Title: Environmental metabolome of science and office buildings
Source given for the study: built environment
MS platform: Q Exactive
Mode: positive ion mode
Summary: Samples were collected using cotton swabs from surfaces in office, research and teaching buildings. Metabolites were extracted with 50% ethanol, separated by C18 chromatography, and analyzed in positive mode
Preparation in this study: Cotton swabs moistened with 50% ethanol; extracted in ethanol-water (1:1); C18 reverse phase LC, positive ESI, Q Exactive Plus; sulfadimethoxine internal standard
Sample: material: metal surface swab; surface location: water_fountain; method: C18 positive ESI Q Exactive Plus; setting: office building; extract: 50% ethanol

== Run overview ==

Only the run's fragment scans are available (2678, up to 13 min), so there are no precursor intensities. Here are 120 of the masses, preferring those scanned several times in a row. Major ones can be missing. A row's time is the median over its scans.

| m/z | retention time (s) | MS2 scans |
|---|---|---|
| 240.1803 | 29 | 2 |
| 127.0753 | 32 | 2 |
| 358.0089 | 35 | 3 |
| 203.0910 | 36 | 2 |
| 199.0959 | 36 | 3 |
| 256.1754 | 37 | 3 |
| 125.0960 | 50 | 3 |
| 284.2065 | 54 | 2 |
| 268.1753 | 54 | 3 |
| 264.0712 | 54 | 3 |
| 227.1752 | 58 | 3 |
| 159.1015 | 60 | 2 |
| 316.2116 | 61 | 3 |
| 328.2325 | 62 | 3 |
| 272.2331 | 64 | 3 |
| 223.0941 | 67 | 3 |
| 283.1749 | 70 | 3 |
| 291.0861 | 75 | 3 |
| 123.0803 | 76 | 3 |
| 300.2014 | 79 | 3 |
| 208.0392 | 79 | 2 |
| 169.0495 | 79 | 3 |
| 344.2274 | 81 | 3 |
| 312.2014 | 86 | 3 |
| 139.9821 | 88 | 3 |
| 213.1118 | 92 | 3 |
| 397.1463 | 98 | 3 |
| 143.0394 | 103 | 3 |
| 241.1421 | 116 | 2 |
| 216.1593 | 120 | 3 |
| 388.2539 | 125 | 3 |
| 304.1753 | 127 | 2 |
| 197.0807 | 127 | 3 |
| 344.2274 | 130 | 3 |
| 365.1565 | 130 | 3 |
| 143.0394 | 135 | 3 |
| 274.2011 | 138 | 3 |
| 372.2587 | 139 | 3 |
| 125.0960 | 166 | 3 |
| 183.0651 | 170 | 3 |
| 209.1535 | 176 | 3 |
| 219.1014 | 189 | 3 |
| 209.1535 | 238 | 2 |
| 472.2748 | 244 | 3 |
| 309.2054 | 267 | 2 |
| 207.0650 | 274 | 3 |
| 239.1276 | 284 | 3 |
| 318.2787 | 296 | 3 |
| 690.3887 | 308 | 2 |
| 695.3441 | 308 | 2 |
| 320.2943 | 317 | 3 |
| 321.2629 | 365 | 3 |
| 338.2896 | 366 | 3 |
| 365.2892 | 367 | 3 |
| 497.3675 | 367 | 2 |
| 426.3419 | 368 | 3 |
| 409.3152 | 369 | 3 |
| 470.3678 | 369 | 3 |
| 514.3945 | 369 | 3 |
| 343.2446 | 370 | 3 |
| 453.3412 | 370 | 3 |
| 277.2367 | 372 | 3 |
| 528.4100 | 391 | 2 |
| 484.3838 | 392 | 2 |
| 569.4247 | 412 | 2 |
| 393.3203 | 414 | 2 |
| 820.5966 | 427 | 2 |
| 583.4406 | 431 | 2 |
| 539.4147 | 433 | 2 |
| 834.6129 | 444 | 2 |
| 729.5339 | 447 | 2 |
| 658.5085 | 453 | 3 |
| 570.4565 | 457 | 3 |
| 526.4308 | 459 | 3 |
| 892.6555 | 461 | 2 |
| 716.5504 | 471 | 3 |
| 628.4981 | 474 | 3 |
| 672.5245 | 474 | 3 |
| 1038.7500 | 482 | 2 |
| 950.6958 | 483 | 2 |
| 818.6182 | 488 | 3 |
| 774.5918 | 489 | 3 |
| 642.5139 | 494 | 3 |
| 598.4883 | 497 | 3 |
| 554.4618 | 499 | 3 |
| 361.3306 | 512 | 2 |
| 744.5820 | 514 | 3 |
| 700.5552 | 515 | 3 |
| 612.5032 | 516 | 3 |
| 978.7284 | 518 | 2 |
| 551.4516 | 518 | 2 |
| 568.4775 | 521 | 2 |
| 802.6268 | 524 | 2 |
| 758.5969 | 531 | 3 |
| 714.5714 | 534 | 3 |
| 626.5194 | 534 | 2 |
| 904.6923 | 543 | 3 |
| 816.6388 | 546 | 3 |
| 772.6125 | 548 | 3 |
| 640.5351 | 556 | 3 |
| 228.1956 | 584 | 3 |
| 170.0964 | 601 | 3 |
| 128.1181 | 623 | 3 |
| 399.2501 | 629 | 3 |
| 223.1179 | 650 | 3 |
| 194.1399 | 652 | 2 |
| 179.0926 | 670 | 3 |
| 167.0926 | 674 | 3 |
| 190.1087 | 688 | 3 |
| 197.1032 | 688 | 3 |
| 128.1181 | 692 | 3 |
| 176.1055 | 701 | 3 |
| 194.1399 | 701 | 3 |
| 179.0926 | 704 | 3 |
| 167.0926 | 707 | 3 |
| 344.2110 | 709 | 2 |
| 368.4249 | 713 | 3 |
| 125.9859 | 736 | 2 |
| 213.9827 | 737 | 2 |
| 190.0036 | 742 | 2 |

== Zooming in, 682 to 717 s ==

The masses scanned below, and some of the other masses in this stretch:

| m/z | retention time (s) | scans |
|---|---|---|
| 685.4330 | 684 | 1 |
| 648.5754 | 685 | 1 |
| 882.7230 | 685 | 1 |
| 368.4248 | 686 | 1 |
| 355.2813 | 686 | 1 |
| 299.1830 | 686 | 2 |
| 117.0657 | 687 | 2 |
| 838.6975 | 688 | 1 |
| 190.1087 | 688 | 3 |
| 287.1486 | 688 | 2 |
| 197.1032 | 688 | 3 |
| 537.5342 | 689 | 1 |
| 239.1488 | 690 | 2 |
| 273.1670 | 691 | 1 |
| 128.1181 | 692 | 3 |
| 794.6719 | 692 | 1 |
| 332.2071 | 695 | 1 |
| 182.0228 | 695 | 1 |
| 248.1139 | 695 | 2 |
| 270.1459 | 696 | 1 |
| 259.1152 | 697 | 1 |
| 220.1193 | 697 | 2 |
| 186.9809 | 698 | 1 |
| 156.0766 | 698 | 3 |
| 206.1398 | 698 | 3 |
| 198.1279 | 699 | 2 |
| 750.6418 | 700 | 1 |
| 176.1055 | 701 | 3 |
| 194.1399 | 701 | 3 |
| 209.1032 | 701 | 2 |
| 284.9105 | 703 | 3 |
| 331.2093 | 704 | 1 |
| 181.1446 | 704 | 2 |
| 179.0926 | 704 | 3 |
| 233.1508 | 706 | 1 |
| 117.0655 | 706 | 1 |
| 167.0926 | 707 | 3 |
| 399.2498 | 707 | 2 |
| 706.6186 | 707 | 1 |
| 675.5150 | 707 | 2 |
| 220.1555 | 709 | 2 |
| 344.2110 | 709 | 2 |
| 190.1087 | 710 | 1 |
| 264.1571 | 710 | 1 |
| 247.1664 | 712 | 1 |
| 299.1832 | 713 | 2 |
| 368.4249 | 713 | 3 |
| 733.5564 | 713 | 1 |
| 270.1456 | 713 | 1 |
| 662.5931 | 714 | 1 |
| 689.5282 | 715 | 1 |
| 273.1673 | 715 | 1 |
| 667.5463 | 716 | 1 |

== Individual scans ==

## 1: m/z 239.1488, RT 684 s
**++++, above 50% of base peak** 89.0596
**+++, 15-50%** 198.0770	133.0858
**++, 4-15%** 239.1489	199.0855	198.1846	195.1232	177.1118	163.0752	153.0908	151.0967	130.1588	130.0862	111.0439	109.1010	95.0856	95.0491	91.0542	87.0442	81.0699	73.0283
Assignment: [M+H]+ of C10H22O6, probably pentaethylene glycol, OCCOCCOCCOCCOCCO.
Possible structures for C10H22O6 [M+H]+ (probability):
  pentaethylene glycol, OCCOCCOCCOCCOCCO 75%
  none of these 25%
Annotated peaks:
  239.1489 = precursor
  195.1232 = C8H19O5+
  177.1118 = C8H17O4+ (*CCOCCOCCOCCO)
  153.0908 = C9H13O2+
  151.0967 = C6H15O4+ (*OCCOCCOCCO)
  111.0439 = C6H7O2+
  109.1010 = C8H13+
  95.0856 = C7H11+
  95.0491 = C6H7O+
  91.0542 = C7H7+
  89.0596 = C4H9O2+ (*CCOCCO)
  87.0442 = C4H7O2+
  81.0699 = C6H9+
  73.0283 = C3H5O2+

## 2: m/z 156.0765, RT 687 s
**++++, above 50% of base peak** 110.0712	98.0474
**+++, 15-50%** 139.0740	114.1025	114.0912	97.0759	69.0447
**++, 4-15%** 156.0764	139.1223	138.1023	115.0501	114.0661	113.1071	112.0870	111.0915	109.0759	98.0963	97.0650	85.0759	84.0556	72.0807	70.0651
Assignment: [M+H]+ of C6H9N3O2, probably histidine, NC(Cc1c[nH]cn1)C(=O)O.
Possible structures for C6H9N3O2 [M+H]+ (probability):
  histidine, NC(Cc1c[nH]cn1)C(=O)O 75%
  none of these 25%
Annotated peaks:
  156.0764 = precursor
  139.0740 = C6H9N3O+•
  115.0501 = C4H7N2O2+
  114.0661 = C4H8N3O+
  112.0870 = C5H10N3+
  110.0712 = C5H8N3+ histidine immonium
  97.0759 = C5H9N2+
  85.0759 = C4H9N2+
  84.0556 = C3H6N3+
  72.0807 = C4H10N+
  70.0651 = C4H8N+
  69.0447 = C3H5N2+

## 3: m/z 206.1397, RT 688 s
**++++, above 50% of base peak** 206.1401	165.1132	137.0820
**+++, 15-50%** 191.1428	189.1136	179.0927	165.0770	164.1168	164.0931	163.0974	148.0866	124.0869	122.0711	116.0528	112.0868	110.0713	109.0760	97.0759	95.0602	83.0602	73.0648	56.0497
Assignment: Tentative composition C10H16N5+.
Annotated peaks:
  206.1401 = precursor
  189.1136 = C10H13N4+
  165.1132 = C8H13N4+
  164.0931 = C7H10N5+
  163.0974 = C8H11N4+
  148.0866 = C8H10N3+
  137.0820 = C6H9N4+
  124.0869 = C6H10N3+
  122.0711 = C6H8N3+
  112.0868 = C5H10N3+
  110.0713 = C5H8N3+
  109.0760 = C6H9N2+
  97.0759 = C5H9N2+
  95.0602 = C5H7N2+
  83.0602 = C4H7N2+
  56.0497 = C3H6N+

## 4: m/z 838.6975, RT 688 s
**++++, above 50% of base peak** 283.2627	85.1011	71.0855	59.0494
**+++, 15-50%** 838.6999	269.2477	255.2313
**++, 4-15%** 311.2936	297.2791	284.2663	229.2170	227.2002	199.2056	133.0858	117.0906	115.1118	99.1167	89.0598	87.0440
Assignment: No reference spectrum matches. No confident formula. Fragments with one fitting formula: 117.0906 C6H13O2+, 115.1118 C7H15O+, 99.1167 C7H15+, 89.0598 C4H9O2+, 87.0440 C4H7O2+, 85.1011 C6H13+, 71.0855 C5H11+, 59.0494 C3H7O+.

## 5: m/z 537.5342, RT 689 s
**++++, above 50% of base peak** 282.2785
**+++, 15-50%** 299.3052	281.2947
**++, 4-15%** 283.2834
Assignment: [M+H]+ of C34H68N2O2; probably N-[2-(hexadecanoylamino)ethyl]hexadecanamide, CCCCCCCCCCCCCCCC(=O)NCCNC(=O)CCCCCCCCCCCCCCC or a near isomer. Likely class: Fatty Acyls.
Annotated peaks:
  299.3052 = C18H39N2O+
  282.2785 = C18H36NO+
  281.2947 = C18H37N2+

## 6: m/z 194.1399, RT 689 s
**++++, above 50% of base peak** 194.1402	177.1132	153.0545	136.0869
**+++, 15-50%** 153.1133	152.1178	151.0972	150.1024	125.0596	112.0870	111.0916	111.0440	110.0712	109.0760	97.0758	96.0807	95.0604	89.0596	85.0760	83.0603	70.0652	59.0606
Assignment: Tentative composition C9H16N5+.
Annotated peaks:
  194.1402 = precursor
  153.1133 = C7H13N4+
  152.1178 = C8H14N3+
  151.0972 = C7H11N4+
  150.1024 = C8H12N3+
  136.0869 = C7H10N3+
  112.0870 = C5H10N3+
  111.0916 = C6H11N2+
  110.0712 = C5H8N3+
  109.0760 = C6H9N2+
  97.0758 = C5H9N2+
  96.0807 = C6H10N+
  95.0604 = C5H7N2+
  85.0760 = C4H9N2+
  83.0603 = C4H7N2+
  70.0652 = C4H8N+
  59.0606 = C2H7N2+

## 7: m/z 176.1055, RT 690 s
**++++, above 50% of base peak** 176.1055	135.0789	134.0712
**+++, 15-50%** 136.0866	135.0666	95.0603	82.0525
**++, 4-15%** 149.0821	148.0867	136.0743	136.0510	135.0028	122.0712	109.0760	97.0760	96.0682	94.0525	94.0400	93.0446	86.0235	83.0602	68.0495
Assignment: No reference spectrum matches. No confident formula. Fragments with one fitting formula: 149.0821 C7H9N4+, 148.0867 C8H10N3+, 136.0866 C7H10N3+, 135.0666 C6H7N4+, 134.0712 C7H8N3+, 122.0712 C6H8N3+, 109.0760 C6H9N2+, 68.0495 C4H6N+.

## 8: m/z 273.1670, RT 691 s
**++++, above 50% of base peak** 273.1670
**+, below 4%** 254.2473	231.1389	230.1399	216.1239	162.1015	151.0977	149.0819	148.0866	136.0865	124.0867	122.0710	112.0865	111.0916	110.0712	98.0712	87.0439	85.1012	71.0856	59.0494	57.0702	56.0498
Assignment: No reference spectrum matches. No confident formula. Fragments with one fitting formula: 151.0977 C7H11N4+, 149.0819 C7H9N4+, 148.0866 C8H10N3+, 136.0865 C7H10N3+, 124.0867 C6H10N3+, 122.0710 C6H8N3+, 112.0865 C5H10N3+, 111.0916 C6H11N2+, 110.0712 C5H8N3+, 98.0712 C4H8N3+, 85.1012 C6H13+, 71.0856 C5H11+, 59.0494 C3H7O+, 57.0702 C4H9+, 56.0498 C3H6N+.

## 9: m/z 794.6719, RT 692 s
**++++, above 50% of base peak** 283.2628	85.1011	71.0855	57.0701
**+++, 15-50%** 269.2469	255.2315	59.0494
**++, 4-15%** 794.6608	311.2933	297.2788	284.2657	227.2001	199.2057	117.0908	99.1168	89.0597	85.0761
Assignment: Likely formula C44H88O10 ([M+NH4]+, ion C44H92NO10+). Likely class: Fatty Acyls. A better scan would help confirm this.
Possible structures for C44H88O10 [M+NH4]+ (probability):
  CCCCCCCCCCCCCCCC(=O)OCCOCCOCCOCCOCCOCCOCCOCCOCCCCCCCCCCCC 35%
  CCCCCCCCCCCCCCOCCOCCOCCOCCOCCOCCOCCOCCOC(=O)CCCCCCCCCCCCC (in silico) 3%
  none of these 62%
Annotated peaks:
  311.2933 = C20H39O2+
  297.2788 = C19H37O2+
  283.2628 = C18H35O2+
  269.2469 = C17H33O2+
  255.2315 = C16H31O2+
  227.2001 = C14H27O2+
  199.2057 = C13H27O+
  117.0908 = C6H13O2+
  99.1168 = C7H15+
  85.1011 = C6H13+
  71.0855 = C5H11+
  59.0494 = C3H7O+
  57.0701 = C4H9+

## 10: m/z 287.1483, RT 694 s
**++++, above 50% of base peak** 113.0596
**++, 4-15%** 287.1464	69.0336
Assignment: Tentatively C=C(C)C(=O)OCCOCCOCCOC(=O)C(=C)C or a related isomer (C14H22O6, [M+H]+).
Possible structures for C14H22O6 [M+H]+ (probability):
  C=C(C)C(=O)OCCOCCOCCOC(=O)C(=C)C 40%
  none of these 60%
Annotated peaks:
  287.1464 = precursor
  113.0596 = C6H9O2+
  69.0336 = C4H5O+

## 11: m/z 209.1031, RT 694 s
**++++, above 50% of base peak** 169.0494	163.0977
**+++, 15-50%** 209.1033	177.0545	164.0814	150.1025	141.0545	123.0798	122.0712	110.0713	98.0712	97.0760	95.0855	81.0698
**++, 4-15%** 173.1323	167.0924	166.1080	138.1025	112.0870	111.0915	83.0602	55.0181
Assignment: Tentative composition C9H13N4O2+. A better scan would help confirm this.
Annotated peaks:
  209.1033 = precursor
  167.0924 = C7H11N4O+
  164.0814 = C8H10N3O+
  163.0977 = C8H11N4+
  150.1025 = C8H12N3+
  138.1025 = C7H12N3+
  122.0712 = C6H8N3+
  112.0870 = C5H10N3+
  111.0915 = C6H11N2+
  110.0713 = C5H8N3+
  98.0712 = C4H8N3+
  97.0760 = C5H9N2+
  95.0855 = C7H11+
  83.0602 = C4H7N2+
  81.0698 = C6H9+
  55.0181 = C3H3O+

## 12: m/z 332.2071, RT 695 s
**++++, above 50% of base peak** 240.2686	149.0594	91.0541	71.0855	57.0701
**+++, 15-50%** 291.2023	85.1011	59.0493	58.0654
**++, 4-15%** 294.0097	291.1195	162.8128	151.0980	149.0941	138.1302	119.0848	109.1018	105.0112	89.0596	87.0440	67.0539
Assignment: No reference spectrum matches. No confident formula. Fragments with one fitting formula: 151.0980 C7H11N4+, 91.0541 C7H7+, 89.0596 C4H9O2+, 87.0440 C4H7O2+, 85.1011 C6H13+, 71.0855 C5H11+, 67.0539 C5H7+, 59.0493 C3H7O+, 58.0654 C3H8N+, 57.0701 C4H9+.

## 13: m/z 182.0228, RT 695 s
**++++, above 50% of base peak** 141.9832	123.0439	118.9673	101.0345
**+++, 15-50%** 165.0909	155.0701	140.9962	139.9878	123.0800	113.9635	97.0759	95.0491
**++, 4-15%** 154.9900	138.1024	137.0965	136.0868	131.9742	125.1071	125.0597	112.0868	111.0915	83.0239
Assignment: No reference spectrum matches. No confident formula. Fragments with one fitting formula: 101.0345 C3H5N2O2+.

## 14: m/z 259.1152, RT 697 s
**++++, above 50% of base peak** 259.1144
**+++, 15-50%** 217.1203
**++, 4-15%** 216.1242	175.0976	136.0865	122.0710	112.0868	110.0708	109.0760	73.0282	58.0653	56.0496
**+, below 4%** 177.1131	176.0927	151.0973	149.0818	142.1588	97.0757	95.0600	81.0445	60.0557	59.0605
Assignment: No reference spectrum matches. No confident formula. Fragments with one fitting formula: 151.0973 C7H11N4+, 149.0818 C7H9N4+, 136.0865 C7H10N3+, 122.0710 C6H8N3+, 112.0868 C5H10N3+, 110.0708 C5H8N3+, 109.0760 C6H9N2+, 97.0757 C5H9N2+, 95.0600 C5H7N2+, 81.0445 C4H5N2+, 73.0282 C3H5O2+, 59.0605 C2H7N2+, 58.0653 C3H8N+, 56.0496 C3H6N+.

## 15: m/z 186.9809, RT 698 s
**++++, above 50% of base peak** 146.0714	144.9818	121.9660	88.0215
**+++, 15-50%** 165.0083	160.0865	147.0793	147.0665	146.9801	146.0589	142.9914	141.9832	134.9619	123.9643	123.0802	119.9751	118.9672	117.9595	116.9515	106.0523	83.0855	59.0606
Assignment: Reads as metal adduct ion.

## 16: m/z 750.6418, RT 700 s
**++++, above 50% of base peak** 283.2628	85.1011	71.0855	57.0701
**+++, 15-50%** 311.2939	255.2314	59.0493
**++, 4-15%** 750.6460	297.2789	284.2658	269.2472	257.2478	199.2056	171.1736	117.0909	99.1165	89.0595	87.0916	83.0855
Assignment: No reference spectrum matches. No confident formula. Fragments with one fitting formula: 117.0909 C6H13O2+, 99.1165 C7H15+, 87.0916 C4H11N2+, 85.1011 C6H13+, 71.0855 C5H11+, 59.0493 C3H7O+, 57.0701 C4H9+.

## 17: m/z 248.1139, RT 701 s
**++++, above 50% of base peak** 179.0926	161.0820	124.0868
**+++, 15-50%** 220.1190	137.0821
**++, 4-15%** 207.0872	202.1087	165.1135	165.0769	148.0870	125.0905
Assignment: Tentative composition C11H14N5O2+.
Annotated peaks:
  220.1190 = C10H14N5O+
  207.0872 = C9H11N4O2+
  202.1087 = C10H12N5+
  179.0926 = C8H11N4O+
  165.1135 = C8H13N4+
  165.0769 = C7H9N4O+
  161.0820 = C8H9N4+
  148.0870 = C8H10N3+
  137.0821 = C6H9N4+
  124.0868 = C6H10N3+

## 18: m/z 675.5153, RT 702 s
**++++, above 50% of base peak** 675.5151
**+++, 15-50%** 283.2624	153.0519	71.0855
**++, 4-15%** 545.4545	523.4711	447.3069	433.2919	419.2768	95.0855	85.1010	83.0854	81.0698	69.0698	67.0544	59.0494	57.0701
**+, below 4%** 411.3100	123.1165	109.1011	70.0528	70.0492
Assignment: Tentative composition C39H72NaO7+.
Annotated peaks:
  675.5151 = precursor
  523.4711 = C33H63O4+
  447.3069 = C25H44NaO5+
  433.2919 = C24H42NaO5+
  419.2768 = C23H40NaO5+
  411.3100 = C24H43O5+
  283.2624 = C18H35O2+
  153.0519 = C6H10NaO3+
  123.1165 = C9H15+
  109.1011 = C8H13+
  95.0855 = C7H11+
  85.1010 = C6H13+
  83.0854 = C6H11+
  81.0698 = C6H9+
  71.0855 = C5H11+
  69.0698 = C5H9+
  67.0544 = C5H7+
  59.0494 = C3H7O+
  57.0701 = C4H9+

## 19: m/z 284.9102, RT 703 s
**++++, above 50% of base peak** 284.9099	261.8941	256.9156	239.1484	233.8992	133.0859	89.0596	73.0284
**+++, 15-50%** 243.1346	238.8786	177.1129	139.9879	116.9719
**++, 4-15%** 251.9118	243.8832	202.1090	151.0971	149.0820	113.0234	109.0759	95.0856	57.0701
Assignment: Reads as inorganic or metal-containing ion.

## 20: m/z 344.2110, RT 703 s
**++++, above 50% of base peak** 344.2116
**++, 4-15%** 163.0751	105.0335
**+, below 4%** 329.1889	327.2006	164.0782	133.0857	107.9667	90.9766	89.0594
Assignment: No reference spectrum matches. No confident formula. Fragments with one fitting formula: 89.0594 C4H9O2+.

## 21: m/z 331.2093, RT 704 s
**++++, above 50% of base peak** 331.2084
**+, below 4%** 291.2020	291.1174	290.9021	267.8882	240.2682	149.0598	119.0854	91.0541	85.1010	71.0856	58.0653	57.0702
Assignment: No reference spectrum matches. No confident formula. Fragments with one fitting formula: 119.0854 C9H11+, 91.0541 C7H7+, 85.1010 C6H13+, 71.0856 C5H11+, 58.0653 C3H8N+, 57.0702 C4H9+.

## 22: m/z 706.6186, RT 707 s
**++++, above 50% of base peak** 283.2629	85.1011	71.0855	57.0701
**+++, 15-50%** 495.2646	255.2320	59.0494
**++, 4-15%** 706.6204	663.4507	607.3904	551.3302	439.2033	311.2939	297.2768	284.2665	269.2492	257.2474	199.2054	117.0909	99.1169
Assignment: Tentatively CCCCCCCCCCCCCCCC(=O)OCCOCCOCCOCCOCCOCCOCCCCCCCCCCCC or a related isomer (C40H80O8, [M+NH4]+). A better scan would help confirm this.
Annotated peaks:
  706.6204 = precursor
  311.2939 = C20H39O2+
  283.2629 = C18H35O2+
  257.2474 = C16H33O2+
  255.2320 = C16H31O2+
  199.2054 = C13H27O+
  117.0909 = C6H13O2+
  99.1169 = C7H15+
  85.1011 = C6H13+
  71.0855 = C5H11+
  59.0494 = C3H7O+
  57.0701 = C4H9+

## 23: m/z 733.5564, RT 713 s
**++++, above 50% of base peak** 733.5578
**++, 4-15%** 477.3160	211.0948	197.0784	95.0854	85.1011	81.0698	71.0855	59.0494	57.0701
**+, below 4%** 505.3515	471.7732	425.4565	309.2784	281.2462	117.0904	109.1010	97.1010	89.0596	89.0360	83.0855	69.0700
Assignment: Tentative composition C42H78NaO8+.
Annotated peaks:
  733.5578 = precursor
  309.2784 = C20H37O2+
  281.2462 = C18H33O2+
  197.0784 = C8H14NaO4+
  117.0904 = C6H13O2+
  109.1010 = C8H13+
  97.1010 = C7H13+
  95.0854 = C7H11+
  85.1011 = C6H13+
  83.0855 = C6H11+
  81.0698 = C6H9+
  71.0855 = C5H11+
  69.0700 = C5H9+
  59.0494 = C3H7O+
  57.0701 = C4H9+

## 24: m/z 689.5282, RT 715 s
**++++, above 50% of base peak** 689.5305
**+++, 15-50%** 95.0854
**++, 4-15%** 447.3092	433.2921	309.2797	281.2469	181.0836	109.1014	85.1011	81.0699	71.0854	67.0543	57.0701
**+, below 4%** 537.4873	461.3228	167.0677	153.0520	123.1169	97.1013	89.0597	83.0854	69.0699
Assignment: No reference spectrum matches. No confident formula. Fragments with one fitting formula: 123.1169 C9H15+, 109.1014 C8H13+, 97.1013 C7H13+, 95.0854 C7H11+, 89.0597 C4H9O2+, 85.1011 C6H13+, 83.0854 C6H11+, 81.0699 C6H9+, 71.0854 C5H11+, 69.0699 C5H9+, 67.0543 C5H7+, 57.0701 C4H9+.

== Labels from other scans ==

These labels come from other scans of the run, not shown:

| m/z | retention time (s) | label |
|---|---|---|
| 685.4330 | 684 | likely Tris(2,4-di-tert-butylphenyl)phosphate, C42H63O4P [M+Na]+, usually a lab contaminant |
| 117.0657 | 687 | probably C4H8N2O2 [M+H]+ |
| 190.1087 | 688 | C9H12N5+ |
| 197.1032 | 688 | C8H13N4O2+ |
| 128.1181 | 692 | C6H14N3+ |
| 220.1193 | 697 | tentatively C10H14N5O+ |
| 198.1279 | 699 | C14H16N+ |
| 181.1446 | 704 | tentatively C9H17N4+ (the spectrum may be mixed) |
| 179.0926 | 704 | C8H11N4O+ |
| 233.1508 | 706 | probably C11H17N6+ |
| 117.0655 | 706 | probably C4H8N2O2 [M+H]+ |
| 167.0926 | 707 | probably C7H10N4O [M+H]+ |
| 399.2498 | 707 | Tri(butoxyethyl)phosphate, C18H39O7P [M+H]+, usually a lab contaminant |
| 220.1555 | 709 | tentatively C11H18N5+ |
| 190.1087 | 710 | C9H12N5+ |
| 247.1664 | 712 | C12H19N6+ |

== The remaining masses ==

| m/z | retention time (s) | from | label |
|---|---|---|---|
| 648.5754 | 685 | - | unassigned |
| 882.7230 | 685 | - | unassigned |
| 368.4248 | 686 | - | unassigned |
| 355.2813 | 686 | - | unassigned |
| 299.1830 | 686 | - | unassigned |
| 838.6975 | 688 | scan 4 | unassigned |
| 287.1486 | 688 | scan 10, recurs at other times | tentatively C=C(C)C(=O)OCCOCCOCCOC(=O)C(=C)C or an isomer, C14H22O6 [M+H]+, usually a lab contaminant (perhaps background, or a peak's tail) |
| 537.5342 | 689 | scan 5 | likely N-[2-(hexadecanoylamino)ethyl]hexadecanamide or an isomer, C34H68N2O2 [M+H]+, usually a lab contaminant |
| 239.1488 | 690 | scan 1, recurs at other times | likely pentaethylene glycol, C10H22O6 [M+H]+, usually a lab contaminant (perhaps background, or a peak's tail) |
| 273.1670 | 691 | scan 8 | unassigned |
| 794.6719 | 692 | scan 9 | probably C44H88O10 [M+NH4]+ |
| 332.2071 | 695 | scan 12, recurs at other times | unassigned (perhaps background, or a peak's tail) |
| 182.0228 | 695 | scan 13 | unassigned |
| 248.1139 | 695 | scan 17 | tentatively C11H14N5O2+ |
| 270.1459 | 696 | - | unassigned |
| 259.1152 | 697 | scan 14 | unassigned |
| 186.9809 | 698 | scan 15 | probably a metal adduct ion |
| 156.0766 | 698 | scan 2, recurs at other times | likely histidine, C6H9N3O2 [M+H]+ (perhaps background, or a peak's tail) |
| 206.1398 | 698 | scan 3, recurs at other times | tentatively C10H16N5+ (perhaps background, or a peak's tail) |
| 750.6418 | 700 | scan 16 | unassigned |
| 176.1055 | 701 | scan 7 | unassigned |
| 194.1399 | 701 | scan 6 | tentatively C9H16N5+ |
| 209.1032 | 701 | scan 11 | tentatively C9H13N4O2+ |
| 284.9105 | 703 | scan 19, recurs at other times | probably an inorganic or metal-containing ion (perhaps background, or a peak's tail) |
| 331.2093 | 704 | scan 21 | unassigned |
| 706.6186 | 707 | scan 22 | tentatively CCCCCCCCCCCCCCCC(=O)OCCOCCOCCOCCOCCOCCOCCCCCCCCCCCC or an isomer, C40H80O8 [M+NH4]+, usually a lab contaminant |
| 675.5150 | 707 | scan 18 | tentatively C39H72NaO7+ |
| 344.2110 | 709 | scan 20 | unassigned |
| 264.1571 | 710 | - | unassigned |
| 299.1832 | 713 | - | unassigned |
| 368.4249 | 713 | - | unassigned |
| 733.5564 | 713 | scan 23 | tentatively C42H78NaO8+ |
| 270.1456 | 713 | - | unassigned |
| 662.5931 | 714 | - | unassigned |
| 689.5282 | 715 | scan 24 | unassigned |
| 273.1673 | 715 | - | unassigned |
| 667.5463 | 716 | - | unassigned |